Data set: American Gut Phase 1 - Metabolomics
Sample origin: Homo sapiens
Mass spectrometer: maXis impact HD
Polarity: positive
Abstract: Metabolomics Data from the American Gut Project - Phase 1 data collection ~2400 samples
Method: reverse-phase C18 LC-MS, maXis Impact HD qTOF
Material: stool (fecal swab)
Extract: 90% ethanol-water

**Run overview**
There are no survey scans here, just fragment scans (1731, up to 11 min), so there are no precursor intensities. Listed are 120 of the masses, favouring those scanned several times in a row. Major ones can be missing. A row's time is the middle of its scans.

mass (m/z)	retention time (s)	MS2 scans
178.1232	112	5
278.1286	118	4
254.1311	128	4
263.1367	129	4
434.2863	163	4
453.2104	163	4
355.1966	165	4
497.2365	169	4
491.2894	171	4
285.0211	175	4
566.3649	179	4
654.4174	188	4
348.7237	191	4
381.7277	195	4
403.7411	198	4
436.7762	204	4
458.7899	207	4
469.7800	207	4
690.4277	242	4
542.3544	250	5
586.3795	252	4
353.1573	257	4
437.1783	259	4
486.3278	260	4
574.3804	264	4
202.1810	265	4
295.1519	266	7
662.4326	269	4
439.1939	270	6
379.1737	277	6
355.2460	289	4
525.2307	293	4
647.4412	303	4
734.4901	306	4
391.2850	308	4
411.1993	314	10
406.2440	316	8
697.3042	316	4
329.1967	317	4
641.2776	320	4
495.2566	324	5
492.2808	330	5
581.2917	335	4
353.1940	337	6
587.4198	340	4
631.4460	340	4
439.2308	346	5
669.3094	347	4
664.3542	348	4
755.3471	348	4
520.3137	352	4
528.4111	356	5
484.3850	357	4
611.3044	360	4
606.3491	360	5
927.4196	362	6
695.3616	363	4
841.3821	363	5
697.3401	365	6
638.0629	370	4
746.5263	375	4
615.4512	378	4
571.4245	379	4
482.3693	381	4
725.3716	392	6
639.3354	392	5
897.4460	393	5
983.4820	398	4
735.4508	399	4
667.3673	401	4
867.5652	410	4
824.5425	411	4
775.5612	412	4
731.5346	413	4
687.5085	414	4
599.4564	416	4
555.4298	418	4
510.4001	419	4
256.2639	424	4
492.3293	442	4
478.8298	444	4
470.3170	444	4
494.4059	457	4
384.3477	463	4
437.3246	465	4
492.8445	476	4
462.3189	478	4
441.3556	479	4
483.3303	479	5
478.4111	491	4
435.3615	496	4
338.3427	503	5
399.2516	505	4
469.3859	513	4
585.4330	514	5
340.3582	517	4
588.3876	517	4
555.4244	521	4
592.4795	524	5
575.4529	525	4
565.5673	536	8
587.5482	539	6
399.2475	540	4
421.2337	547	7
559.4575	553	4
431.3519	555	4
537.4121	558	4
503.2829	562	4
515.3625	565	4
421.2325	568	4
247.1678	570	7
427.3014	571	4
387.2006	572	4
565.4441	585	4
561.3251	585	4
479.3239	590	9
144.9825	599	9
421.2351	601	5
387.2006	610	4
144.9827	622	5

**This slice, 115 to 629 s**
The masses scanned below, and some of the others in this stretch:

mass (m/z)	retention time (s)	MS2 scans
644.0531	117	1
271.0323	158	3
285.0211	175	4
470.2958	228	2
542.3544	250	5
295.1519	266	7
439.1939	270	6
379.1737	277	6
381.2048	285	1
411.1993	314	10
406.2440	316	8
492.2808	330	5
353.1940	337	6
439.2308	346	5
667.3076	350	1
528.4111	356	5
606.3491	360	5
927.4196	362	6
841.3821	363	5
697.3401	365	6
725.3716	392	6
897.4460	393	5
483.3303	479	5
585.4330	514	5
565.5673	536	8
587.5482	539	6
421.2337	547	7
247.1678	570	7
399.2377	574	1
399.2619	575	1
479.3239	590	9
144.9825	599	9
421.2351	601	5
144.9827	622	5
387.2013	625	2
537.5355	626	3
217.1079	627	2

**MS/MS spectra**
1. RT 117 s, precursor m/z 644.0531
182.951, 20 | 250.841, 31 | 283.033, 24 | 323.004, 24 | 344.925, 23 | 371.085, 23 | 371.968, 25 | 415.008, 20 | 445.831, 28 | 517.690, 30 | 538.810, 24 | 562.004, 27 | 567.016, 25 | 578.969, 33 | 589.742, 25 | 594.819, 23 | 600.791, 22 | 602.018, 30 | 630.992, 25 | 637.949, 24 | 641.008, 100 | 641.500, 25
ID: Reads as inorganic or metal-containing ion. Confidence 0.65.

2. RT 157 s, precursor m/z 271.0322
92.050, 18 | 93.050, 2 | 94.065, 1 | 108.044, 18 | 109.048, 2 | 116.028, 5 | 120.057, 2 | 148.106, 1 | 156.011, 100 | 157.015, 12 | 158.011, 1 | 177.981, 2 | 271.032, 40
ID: C9H10N4O2S2, seen as [M+H]+. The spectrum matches sulfamethizole, Cc1nnc(NS(=O)(=O)c2ccc(N)cc2)s1 (MSI level 2).
Peak formulas, by exact mass:
  92.050: C6H6N+
  108.044: C6H6NO+
  116.028: C3H6N3S+
  156.011: C6H6NO2S+
  271.032: C9H11N4O2S2+ precursor

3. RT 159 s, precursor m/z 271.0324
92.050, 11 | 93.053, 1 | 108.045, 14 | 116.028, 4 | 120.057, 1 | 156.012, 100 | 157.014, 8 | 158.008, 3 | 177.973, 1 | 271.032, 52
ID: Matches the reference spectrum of sulfamethizole. Formula C9H10N4O2S2, ion [M+H]+, structure Cc1nnc(NS(=O)(=O)c2ccc(N)cc2)s1.
Peak formulas, by exact mass:
  92.050: C6H6N+
  108.045: C6H6NO+
  116.028: C3H6N3S+
  156.012: C6H6NO2S+
  271.032: C9H11N4O2S2+ precursor

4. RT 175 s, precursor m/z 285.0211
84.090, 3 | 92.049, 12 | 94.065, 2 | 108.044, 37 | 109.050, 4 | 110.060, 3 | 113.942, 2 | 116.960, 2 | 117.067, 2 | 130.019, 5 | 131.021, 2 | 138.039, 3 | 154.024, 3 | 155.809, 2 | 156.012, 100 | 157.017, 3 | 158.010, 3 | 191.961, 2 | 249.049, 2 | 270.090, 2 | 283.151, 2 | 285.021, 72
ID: Neutral formula C10H9ClN4O2S ([M+H]+); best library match Sulfachloropyridazine, SMILES c1cc(NS(=O)(=O)c2ccc(N)cc2)nnc1Cl. The isomer Sulfaclozine (Nc1ccc(S(=O)(=O)Nc2cncc(Cl)n2)cc1) fits about as well.
Peak formulas, by exact mass:
  92.049: C6H6N+
  108.044: C6H6NO+
  110.060: C6H8NO+
  156.012: C6H6NO2S+
  285.021: C10H10ClN4O2S+ precursor

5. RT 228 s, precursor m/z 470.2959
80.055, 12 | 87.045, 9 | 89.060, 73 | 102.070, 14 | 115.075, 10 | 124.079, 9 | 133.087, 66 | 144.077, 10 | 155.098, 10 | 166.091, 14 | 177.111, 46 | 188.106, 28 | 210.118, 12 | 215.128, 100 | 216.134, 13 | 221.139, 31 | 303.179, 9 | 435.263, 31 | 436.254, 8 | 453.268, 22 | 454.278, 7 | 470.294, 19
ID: Ion formula C21H44NO10+; adduct and structure open. Confidence 0.95.
Peak formulas, by exact mass:
  89.060: C4H9O2+
  115.075: C6H11O2+
  177.111: C8H17O4+
  188.106: C12H14NO+
  215.128: C11H19O4+
  221.139: C10H21O5+
  436.254: C20H38NO9+
  453.268: C21H41O10+ (loss of NH3)
  470.294: C21H44NO10+ precursor

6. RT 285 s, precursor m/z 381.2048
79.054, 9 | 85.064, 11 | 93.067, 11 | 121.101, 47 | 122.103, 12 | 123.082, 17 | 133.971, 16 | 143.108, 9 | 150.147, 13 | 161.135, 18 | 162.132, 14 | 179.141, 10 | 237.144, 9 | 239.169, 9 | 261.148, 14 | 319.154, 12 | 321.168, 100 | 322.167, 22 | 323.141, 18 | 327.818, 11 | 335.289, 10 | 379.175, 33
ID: Best ion formula, uncertain: C22H30NaO4+. This ion alone may not settle the call.

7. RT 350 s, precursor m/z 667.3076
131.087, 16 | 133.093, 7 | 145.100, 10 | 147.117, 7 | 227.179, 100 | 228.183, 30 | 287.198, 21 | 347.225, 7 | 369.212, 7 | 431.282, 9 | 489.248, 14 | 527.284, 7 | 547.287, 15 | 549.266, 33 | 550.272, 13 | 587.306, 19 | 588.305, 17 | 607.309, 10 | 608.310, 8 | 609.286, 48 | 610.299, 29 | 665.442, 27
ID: By mass alone: 147.117 C11H15+, 145.100 C11H13+.

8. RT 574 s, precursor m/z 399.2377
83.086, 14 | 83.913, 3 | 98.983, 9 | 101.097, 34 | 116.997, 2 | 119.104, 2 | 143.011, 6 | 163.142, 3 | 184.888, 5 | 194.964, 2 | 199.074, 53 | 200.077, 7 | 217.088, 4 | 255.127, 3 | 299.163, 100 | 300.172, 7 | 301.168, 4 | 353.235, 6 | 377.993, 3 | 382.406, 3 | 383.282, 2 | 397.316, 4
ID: By mass alone: 101.097 C6H13O+, 83.086 C6H11+.

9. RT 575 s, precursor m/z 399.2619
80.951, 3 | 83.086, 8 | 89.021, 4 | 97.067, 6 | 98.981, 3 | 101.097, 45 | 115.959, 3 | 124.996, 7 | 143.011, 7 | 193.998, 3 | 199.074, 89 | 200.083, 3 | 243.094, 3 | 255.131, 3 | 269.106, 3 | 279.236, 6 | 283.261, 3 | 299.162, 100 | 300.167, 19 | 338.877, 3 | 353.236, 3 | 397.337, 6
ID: By mass alone: 101.097 C6H13O+, 83.086 C6H11+.

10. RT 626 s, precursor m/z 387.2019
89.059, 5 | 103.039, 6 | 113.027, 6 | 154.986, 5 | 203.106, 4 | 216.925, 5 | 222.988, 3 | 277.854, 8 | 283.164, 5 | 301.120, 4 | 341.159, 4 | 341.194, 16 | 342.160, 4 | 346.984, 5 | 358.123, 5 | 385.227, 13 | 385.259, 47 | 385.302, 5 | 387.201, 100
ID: By mass alone: 103.039 C4H7O3+, 89.059 C4H9O2+.

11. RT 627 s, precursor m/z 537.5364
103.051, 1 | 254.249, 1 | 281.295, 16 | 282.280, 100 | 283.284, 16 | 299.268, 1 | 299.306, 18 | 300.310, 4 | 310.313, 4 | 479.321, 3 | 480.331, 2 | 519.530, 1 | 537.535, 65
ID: Tentatively N-[2-(hexadecanoylamino)ethyl]hexadecanamide, CCCCCCCCCCCCCCCC(=O)NCCNC(=O)CCCCCCCCCCCCCCC or a related isomer (C34H68N2O2, [M+H]+). Confidence 0.68.
Peak formulas, by exact mass:
  281.295: C18H37N2+
  282.280: C18H36NO+
  299.306: C18H39N2O+
  537.535: C34H69N2O2+ precursor

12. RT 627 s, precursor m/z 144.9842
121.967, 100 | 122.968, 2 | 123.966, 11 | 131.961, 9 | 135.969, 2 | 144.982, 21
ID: Reads as inorganic or metal-containing ion. This scan alone may not settle the call. Confidence 0.65.

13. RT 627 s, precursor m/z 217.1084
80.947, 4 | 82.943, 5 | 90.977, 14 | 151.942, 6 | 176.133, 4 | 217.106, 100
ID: Reads as inorganic or metal-containing ion. This scan alone may not settle the call. Confidence 0.77.

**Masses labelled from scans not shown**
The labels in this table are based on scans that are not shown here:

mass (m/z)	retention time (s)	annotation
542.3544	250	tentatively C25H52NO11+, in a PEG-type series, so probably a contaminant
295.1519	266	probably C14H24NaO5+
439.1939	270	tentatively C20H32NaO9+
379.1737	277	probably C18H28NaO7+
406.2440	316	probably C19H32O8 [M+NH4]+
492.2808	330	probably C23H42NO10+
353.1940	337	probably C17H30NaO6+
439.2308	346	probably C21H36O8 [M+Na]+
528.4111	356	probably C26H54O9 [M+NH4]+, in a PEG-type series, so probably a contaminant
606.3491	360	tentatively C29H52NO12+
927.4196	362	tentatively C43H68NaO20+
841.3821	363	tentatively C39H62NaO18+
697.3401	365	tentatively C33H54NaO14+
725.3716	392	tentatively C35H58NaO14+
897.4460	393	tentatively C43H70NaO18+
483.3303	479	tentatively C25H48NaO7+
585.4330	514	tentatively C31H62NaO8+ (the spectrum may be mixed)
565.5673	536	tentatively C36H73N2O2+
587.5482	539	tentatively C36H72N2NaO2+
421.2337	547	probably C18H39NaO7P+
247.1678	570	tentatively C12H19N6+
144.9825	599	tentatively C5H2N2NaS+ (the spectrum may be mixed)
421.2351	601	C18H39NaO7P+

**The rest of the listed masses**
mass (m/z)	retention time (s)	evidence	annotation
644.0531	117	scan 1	probably an inorganic or metal-containing ion
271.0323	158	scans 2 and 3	putatively sulfamethizole, C9H10N4O2S2 [M+H]+, often an added standard
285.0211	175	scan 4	putatively Sulfachloropyridazine or an isomer, C10H9ClN4O2S [M+H]+, often an added standard
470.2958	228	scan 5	C21H44NO10+
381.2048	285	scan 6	tentatively C22H30NaO4+
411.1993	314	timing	probably [M+Na]+ of the molecule that gives 406.2440 (C19H32O8)
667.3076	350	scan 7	unknown
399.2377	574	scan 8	unknown
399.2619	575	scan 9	unknown
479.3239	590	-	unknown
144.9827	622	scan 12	probably an inorganic or metal-containing ion
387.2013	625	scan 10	unknown
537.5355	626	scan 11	tentatively N-[2-(hexadecanoylamino)ethyl]hexadecanamide or an isomer, C34H68N2O2 [M+H]+, usually a lab contaminant
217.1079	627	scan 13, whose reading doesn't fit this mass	unknown

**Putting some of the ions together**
- At 316 s, 2 masses probably come from one molecule, C19H32O8: 406.2440 [M+NH4]+ and 411.1993 [M+Na]+.